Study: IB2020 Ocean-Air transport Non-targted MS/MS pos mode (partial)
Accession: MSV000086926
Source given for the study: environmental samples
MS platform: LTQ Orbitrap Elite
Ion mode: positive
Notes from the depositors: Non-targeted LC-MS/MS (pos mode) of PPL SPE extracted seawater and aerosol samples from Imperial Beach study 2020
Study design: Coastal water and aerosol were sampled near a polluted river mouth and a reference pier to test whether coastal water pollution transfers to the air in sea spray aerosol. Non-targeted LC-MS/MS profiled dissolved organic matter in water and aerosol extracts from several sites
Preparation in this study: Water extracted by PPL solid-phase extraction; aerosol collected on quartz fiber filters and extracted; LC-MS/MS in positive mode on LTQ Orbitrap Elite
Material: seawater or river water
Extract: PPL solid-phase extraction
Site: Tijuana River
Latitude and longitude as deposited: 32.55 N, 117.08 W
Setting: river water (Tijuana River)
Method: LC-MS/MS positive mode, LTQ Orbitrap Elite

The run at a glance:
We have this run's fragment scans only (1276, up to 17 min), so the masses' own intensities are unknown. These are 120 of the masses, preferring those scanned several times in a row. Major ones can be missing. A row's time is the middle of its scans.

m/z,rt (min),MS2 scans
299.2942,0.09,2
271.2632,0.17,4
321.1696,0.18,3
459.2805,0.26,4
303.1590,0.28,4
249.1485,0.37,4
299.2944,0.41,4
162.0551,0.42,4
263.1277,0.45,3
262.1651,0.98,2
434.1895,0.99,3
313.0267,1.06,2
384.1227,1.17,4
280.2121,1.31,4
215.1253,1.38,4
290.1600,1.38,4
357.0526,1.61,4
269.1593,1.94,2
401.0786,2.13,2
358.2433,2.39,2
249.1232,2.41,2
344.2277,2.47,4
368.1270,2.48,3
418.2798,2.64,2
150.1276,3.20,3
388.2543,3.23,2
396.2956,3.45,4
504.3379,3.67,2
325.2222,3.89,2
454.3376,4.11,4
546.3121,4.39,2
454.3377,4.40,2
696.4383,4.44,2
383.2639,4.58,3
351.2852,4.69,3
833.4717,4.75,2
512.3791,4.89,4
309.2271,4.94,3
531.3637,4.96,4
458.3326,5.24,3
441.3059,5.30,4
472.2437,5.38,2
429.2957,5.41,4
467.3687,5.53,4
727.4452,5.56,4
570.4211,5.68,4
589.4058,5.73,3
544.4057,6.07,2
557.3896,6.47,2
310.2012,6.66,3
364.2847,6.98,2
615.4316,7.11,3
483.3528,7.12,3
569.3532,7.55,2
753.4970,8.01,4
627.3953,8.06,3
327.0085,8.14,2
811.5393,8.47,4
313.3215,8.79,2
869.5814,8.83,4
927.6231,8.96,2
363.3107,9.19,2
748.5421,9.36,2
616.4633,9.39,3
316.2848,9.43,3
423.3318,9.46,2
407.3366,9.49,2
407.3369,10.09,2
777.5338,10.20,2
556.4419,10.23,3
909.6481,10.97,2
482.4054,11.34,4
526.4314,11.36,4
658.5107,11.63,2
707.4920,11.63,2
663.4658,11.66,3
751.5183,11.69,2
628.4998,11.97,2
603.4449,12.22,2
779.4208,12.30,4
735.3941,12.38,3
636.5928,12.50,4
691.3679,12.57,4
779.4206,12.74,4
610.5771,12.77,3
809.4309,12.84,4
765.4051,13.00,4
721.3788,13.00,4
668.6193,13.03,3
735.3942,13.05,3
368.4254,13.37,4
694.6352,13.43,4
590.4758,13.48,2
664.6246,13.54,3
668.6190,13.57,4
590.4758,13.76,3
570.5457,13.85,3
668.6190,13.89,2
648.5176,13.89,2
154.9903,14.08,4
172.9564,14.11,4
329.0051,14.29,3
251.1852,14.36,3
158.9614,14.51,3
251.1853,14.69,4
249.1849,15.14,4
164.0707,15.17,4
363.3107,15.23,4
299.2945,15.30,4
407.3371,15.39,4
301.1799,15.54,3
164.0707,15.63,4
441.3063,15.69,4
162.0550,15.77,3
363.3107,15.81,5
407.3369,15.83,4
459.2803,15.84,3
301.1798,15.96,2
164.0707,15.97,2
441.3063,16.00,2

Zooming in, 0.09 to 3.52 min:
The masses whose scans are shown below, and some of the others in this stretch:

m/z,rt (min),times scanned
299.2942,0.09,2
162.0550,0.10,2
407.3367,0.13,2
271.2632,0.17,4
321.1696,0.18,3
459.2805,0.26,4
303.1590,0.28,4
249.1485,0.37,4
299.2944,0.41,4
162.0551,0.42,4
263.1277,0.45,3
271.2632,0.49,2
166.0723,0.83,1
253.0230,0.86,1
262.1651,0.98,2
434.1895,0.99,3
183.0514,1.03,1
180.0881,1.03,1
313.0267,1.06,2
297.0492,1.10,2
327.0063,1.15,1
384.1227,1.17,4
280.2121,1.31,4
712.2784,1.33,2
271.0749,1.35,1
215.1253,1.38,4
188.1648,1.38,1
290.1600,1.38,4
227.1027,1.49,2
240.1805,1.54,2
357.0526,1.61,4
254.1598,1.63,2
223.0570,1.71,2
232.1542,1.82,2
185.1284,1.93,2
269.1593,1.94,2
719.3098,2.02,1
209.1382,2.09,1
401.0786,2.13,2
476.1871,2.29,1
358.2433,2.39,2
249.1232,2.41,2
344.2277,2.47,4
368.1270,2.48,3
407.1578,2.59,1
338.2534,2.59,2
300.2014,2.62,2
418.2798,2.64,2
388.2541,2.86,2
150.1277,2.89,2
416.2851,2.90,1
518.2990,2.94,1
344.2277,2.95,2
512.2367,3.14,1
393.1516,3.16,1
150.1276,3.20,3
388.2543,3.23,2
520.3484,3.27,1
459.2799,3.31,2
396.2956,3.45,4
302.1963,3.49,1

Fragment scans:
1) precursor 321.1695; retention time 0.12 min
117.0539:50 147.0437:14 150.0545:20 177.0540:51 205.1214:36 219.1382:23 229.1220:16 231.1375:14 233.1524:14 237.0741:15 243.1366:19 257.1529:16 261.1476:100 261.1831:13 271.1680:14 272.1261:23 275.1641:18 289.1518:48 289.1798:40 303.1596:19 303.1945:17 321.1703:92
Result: Precursor loses C2H4O2 to 261.1476, CH2O2 + H2O to 257.1529. Formula candidates: C18H25O5+ 0.87. If right, neutral C18H24O5, [M+H]+. Under C18H25O5+: fragments: 261.1476 C16H21O3+, 257.1529 C17H21O2+, 243.1366 C16H19O2+, 237.0741 C12H13O5+, 233.1524 C15H21O2+, 231.1375 C15H19O2+, 229.1220 C15H17O2+, 205.1214 C13H17O2+, 177.0540 C10H9O3+, 147.0437 C9H7O2+, 117.0539 C5H9O3+.

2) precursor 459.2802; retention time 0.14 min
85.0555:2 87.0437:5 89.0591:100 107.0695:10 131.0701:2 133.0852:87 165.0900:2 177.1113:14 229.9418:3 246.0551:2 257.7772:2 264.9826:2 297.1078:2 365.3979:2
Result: Likely decaethylene glycol, OCCOCCOCCOCCOCCOCCOCCOCCOCCOCCO or a close isomer (C20H42O11, [M+H]+). Confidence 0.87. Class: Organooxygen compounds.
Ranked candidates for C20H42O11 [M+H]+:
  0.45 decaethylene glycol, OCCOCCOCCOCCOCCOCCOCCOCCOCCOCCO
  0.55 something else
Assigned peaks:
  177.1113: C8H17O4+
  107.0695: C4H11O3+
  89.0591: C4H9O2+
  87.0437: C4H7O2+

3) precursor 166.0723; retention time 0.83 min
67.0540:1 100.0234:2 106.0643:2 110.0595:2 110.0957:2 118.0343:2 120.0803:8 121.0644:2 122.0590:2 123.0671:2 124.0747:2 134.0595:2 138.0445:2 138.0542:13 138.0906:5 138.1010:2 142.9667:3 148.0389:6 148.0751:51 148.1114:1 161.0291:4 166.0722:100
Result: Tentative composition C6H8N5O+. This spectrum alone may not be enough to confirm it.

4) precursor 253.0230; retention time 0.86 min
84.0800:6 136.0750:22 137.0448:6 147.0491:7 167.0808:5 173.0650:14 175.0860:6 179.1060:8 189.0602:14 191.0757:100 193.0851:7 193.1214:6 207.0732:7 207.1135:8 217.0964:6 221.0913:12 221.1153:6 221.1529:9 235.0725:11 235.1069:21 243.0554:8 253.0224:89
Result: Precursor loses SO3 to 173.0650. By mass alone: 137.0448 C5H5N4O+.

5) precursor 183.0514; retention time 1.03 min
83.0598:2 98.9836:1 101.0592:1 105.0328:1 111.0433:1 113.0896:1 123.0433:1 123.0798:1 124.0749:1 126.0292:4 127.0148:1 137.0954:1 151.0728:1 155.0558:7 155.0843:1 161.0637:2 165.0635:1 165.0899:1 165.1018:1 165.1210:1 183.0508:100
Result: Ion C6H7N4O3+, likely [M+H]+ of C6H6N4O3; structure open. Confidence 0.73.
Ranked candidates for C6H6N4O3 [M+H]+:
  0.21 1-methyluric acid, Cn1c(=O)[nH]c2[nH]c(=O)[nH]c2c1=O
  0.79 something else
Assigned peaks:
  183.0508: precursor
  155.0558: C5H7N4O2+ (CO lost)
  126.0292: C4H4N3O2+ (C2H3NO lost)
  83.0598: C4H7N2+ (C2N2O3 lost)

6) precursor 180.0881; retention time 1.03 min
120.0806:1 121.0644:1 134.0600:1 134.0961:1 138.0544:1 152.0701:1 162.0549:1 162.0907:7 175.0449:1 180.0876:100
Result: Tentative composition C7H10N5O+. This spectrum alone may not be enough to confirm it.

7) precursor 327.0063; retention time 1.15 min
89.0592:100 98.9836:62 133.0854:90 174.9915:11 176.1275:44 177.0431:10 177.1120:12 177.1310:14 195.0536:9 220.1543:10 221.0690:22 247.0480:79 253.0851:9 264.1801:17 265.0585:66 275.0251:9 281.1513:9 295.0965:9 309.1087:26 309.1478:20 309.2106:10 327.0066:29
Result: Precursor loses SO3 to 247.0480. By mass alone: 89.0592 C4H9O2+. Commonly read as 89.0592 (polyethylene glycol unit), though other structures fit.

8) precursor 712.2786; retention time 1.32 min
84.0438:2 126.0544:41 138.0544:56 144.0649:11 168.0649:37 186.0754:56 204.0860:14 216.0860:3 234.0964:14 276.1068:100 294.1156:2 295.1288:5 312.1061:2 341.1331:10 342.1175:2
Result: By mass alone: 168.0649 C8H10NO3+, 144.0649 C6H10NO3+, 138.0544 C7H8NO2+, 126.0544 C6H8NO2+.

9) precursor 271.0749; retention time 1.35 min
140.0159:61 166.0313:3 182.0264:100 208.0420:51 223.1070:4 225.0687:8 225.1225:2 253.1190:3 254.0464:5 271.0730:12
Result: Likely 3-(Cystein-S-yl)paracetamol, CC(=O)Nc1ccc(O)c(SCC(N)C(=O)O)c1 (C11H14N2O4S, [M+H]+). Confidence 0.75. Class: Carboxylic acids and derivatives.
Ranked candidates for C11H14N2O4S [M+H]+:
  0.75 3-(Cystein-S-yl)paracetamol, CC(=O)Nc1ccc(O)c(SCC(N)C(=O)O)c1
  0.25 something else
Assigned peaks:
  271.0730: precursor
  254.0464: C11H12NO4S+ (NH3 lost)
  225.0687: C10H13N2O2S+ (CH2O2 lost)
  208.0420: C10H10NO2S+ (CH5NO2 lost)
  182.0264: C8H8NO2S+ (*Sc1cc(NC(C)=O)ccc1O)
  140.0159: C6H6NOS+ (C5H9NO3 lost)

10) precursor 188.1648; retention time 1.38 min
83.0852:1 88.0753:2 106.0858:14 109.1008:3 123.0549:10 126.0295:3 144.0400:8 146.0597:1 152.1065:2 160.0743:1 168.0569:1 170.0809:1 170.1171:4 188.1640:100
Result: Ion C10H22NO2+, likely [M+H]+ of C10H21NO2; structure open.

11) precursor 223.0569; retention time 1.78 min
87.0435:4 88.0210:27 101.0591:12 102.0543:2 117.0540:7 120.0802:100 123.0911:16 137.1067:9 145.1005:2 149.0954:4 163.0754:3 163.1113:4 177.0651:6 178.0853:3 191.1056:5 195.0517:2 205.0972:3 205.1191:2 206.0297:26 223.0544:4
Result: Tentative composition C7H15N2O2S2+. This spectrum alone may not be enough to confirm it.

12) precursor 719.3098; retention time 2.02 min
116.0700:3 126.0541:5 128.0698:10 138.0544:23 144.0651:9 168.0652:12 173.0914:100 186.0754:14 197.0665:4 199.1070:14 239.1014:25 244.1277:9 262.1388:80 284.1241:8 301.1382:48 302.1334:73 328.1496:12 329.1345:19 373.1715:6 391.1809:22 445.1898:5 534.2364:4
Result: Ion C29H47N6O15+, likely [M+H]+ of C29H46N6O15; structure open. Confidence 0.81. Class: Carboxylic acids and derivatives.
Ranked candidates:
  0.06 CC(=O)NC1C(O)OC(CO)C(O)C1OC(C)C(=O)NC(C)C(=O)NC(CCC(=O)NC(CCCC(N)C(=O)O)C(=O)NC(C)C(=O)O)C(=O)O as [M+H-H2O]+
  0.06 CC(=O)NC1C2OCC(O2)C(O)C1OC(C)C(=O)NC(C)C(=O)NC(CCC(=O)NC(CCCC(N)C(=O)O)C(=O)NC(C)C(=O)O)C(=O)O as [M+H]+ (in silico)
  0.03 CC(=O)NC1C2OCC(O2)C(O)C1OC(C)C(=O)NC(C)C(=O)NC(CCC(=O)O)C(=O)NC(CCCC(N)C(=O)O)C(=O)NC(C)C(=O)O as [M+H]+
  0.85 something else
Assigned peaks:
  391.1809: C15H27N4O8+
  329.1345: C15H17N6O3+
  328.1496: C14H22N3O6+
  302.1334: C12H20N3O6+
  262.1388: C10H20N3O5+
  244.1277: C10H18N3O4+
  239.1014: C11H15N2O4+
  199.1070: C9H15N2O3+
  197.0665: C7H9N4O3+
  186.0754: C8H12NO4+
  173.0914: C7H13N2O3+
  168.0652: C8H10NO3+
  144.0651: C6H10NO3+
  138.0544: C7H8NO2+
  128.0698: C6H10NO2+
  126.0541: C6H8NO2+

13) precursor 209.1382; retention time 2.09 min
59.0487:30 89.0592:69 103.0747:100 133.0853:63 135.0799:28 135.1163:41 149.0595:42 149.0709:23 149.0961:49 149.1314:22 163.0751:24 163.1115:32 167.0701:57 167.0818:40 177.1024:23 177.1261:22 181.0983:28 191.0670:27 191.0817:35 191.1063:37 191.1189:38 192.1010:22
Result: Ion C9H21O5+, likely [M+H]+ of C9H20O5; structure open.

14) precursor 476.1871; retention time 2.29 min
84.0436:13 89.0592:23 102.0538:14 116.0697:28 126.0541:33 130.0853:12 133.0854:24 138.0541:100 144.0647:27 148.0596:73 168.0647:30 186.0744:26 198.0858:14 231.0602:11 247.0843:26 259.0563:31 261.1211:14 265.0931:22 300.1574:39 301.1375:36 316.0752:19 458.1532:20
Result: By mass alone: 168.0647 C8H10NO3+, 148.0596 C5H10NO4+, 144.0647 C6H10NO3+, 138.0541 C7H8NO2+, 130.0853 C6H12NO2+, 126.0541 C6H8NO2+, 116.0697 C5H10NO2+, 89.0592 C4H9O2+, 84.0436 C4H6NO+. Commonly read as 89.0592 (polyethylene glycol unit), though other structures fit. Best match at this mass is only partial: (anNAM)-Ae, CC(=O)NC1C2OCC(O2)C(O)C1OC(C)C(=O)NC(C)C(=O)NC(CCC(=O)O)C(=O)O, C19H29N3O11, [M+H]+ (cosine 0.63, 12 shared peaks).

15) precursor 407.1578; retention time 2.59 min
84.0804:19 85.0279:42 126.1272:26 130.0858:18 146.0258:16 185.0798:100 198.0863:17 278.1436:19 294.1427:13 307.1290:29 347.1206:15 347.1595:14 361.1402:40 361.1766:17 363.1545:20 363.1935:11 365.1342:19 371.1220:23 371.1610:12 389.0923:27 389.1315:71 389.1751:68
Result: By mass alone: 130.0858 C6H12NO2+, 126.1272 C8H16N+, 85.0279 C4H5O2+, 84.0804 C5H10N+. Commonly read as 84.0804 (lysine or pipecolate immonium), though other structures fit.

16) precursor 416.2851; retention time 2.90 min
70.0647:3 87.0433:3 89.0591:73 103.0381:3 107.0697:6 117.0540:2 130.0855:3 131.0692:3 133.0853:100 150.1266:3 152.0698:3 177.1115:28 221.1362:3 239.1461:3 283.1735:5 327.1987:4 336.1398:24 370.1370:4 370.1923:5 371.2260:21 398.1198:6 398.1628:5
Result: Ion C18H42NO9+, likely [M+NH4]+ of C18H38O9; structure open. Confidence 0.81. Class: Organooxygen compounds.
Ranked candidates for C18H38O9 [M+NH4]+:
  0.41 3,6,9,12,15,18,21,24-octaoxahexacosan-1-ol, CCOCCOCCOCCOCCOCCOCCOCCOCCO
  0.59 something else
Assigned peaks:
  371.2260: C16H35O9+ (C2H7N lost)
  327.1987: C14H31O8+ (C4H11NO lost)
  283.1735: C12H27O7+ (C6H15NO2 lost)
  177.1115: C8H17O4+
  107.0697: C4H11O3+
  89.0591: C4H9O2+

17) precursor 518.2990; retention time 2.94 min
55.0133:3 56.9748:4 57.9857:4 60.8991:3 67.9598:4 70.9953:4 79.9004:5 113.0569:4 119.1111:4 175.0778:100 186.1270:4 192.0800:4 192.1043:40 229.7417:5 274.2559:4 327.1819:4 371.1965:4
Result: Formula candidates: C22H48NO10S+ 0.08.

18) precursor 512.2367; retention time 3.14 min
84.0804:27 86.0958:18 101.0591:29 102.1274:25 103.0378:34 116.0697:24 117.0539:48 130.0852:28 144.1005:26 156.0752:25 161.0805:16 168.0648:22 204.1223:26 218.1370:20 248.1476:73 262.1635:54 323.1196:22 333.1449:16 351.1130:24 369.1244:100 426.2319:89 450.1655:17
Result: By mass alone: 168.0648 C8H10NO3+, 161.0805 C7H13O4+, 130.0852 C6H12NO2+, 117.0539 C5H9O3+, 116.0697 C5H10NO2+, 102.1274 C6H16N+, 101.0591 C5H9O2+, 86.0958 C5H12N+, 84.0804 C5H10N+. Commonly read as 86.0958 (leucine or isoleucine immonium), 84.0804 (lysine or pipecolate immonium), though other structures fit.

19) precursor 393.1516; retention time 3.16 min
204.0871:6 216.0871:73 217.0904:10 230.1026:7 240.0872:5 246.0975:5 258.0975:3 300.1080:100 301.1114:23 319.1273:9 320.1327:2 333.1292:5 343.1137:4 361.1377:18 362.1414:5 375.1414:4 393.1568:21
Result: Tentatively COC(=O)NC(C(=O)OC)C(O)Cc1c(C)nc2n(C)c3nc[nH]c3c(=O)n12 (C16H20N6O6, [M+H]+). Confidence 0.65. Class: Carboxylic acids and derivatives.
Ranked candidates for C16H20N6O6 [M+H]+:
  0.65 COC(=O)NC(C(=O)OC)C(O)Cc1c(C)nc2n(C)c3nc[nH]c3c(=O)n12
  0.03 COC(=O)NC(CC(O)c1c(C)nc2n(C)c3nc[nH]c3c(=O)n12)C(=O)OC (in silico)
  0.32 something else
Assigned peaks:
  343.1137: C15H15N6O4+
  333.1292: C14H17N6O4+ (C2H4O2 lost)
  300.1080: C14H14N5O3+ (C2H7NO3 lost)
  246.0975: C11H12N5O2+ (C5H9NO4 lost)
  240.0872: C12H10N5O+ (C4H11NO5 lost)
  230.1026: C11H12N5O+ (C5H9NO5 lost)
  216.0871: C10H10N5O+ (C6H11NO5 lost)
  204.0871: C9H10N5O+ (C7H11NO5 lost)

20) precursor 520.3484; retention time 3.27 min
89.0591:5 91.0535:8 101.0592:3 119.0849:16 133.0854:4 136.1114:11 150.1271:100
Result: Formula candidates: C26H50NO9+ 0.88; C27H54NO4S2+ 0.10. Under C26H50NO9+: assigned product ions: 150.1271 C10H16N+, 119.0849 C9H11+, 91.0535 C7H7+, 89.0591 C4H9O2+.

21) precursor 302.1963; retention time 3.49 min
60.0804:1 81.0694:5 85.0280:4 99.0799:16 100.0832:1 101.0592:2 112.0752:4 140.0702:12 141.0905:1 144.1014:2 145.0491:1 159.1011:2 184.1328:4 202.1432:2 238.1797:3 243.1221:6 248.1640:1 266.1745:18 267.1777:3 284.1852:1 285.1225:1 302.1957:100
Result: A weak lead: CAR 8:1;O, C15H27NO5, [M+H]+. Confidence 0.50.
Assigned peaks:
  302.1957: precursor
  284.1852: C15H26NO4+ (H2O lost)
  266.1745: C15H24NO3+ (2 H2O lost)
  248.1640: C15H22NO2+ (3 H2O lost)
  243.1221: C12H19O5+ (C3H9N lost)
  238.1797: C14H24NO2+ (CH2O2 + H2O lost)
  202.1432: C10H20NO3+ (C5H8O2 lost)
  184.1328: C10H18NO2+ (C5H10O3 lost)
  159.1011: C8H15O3+ (C7H13NO2 lost)
  145.0491: C6H9O4+ (C9H19NO lost)
  144.1014: C7H14NO2+ (C8H14O3 lost)
  141.0905: C8H13O2+ (C7H15NO3 lost)
  140.0702: C7H10NO2+ (C8H18O3 lost)
  112.0752: C6H10NO+ (C9H18O4 lost)
  101.0592: C5H9O2+
  99.0799: C6H11O+
  85.0280: C4H5O2+
  81.0694: C6H9+
  60.0804: C3H10N+

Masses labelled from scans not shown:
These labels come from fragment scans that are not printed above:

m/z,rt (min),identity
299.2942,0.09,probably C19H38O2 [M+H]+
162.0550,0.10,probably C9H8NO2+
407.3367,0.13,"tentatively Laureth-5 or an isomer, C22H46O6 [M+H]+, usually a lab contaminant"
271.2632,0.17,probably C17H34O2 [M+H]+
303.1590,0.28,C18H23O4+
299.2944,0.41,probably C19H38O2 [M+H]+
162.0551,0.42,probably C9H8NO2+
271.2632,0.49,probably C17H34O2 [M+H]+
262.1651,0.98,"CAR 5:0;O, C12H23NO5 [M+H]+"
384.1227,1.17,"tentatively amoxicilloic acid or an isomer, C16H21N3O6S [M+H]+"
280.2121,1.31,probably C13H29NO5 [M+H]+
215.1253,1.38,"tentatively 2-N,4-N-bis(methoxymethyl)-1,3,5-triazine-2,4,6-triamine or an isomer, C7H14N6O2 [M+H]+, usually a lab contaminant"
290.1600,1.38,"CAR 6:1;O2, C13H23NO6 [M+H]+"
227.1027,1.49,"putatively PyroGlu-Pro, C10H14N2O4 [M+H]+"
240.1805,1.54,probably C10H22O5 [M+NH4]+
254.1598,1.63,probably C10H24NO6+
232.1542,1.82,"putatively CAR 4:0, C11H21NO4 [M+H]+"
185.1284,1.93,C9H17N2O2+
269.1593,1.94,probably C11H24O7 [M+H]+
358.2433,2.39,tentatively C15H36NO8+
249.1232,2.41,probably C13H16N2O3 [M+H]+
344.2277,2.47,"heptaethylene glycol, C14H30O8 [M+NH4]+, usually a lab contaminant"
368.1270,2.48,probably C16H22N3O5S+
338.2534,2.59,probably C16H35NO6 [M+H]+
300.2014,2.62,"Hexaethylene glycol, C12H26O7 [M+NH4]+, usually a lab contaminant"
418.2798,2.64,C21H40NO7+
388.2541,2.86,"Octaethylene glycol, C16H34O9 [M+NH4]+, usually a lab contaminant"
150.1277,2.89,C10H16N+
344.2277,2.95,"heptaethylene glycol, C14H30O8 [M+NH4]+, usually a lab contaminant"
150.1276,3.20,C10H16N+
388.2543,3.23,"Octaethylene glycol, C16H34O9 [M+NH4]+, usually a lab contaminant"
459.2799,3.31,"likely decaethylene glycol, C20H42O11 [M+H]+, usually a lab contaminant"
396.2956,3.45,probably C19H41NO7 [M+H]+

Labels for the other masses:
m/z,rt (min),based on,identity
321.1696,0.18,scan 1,not assigned
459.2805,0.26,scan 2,"likely decaethylene glycol or an isomer, C20H42O11 [M+H]+, usually a lab contaminant"
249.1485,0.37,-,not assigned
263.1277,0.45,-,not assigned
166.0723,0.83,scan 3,tentatively C6H8N5O+
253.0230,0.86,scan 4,not assigned
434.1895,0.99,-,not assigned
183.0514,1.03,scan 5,probably C6H6N4O3 [M+H]+
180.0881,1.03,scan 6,tentatively C7H10N5O+
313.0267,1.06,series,"likely an ethoxylated polymer, one of a series 44.026 Da apart in neutral mass"
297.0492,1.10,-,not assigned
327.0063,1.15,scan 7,not assigned
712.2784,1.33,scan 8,not assigned
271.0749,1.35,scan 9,"likely 3-(Cystein-S-yl)paracetamol, C11H14N2O4S [M+H]+"
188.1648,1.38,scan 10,probably C10H21NO2 [M+H]+
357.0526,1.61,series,"likely an ethoxylated polymer, one of a series 44.026 Da apart in neutral mass"
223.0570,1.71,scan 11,tentatively C7H15N2O2S2+
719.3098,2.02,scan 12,probably C29H46N6O15 [M+H]+
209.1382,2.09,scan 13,probably C9H20O5 [M+H]+
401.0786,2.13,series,"likely an ethoxylated polymer, one of a series 44.026 Da apart in neutral mass"
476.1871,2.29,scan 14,not assigned
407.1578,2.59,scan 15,not assigned
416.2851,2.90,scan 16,probably C18H38O9 [M+NH4]+
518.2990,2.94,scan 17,not assigned
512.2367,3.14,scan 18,not assigned
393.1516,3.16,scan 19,"tentatively COC(=O)NC(C(=O)OC)C(O)Cc1c(C)nc2n(C)c3nc[nH]c3c(=O)n12, C16H20N6O6 [M+H]+"
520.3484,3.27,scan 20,not assigned
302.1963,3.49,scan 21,"tentatively CAR 8:1;O, C15H27NO5 [M+H]+"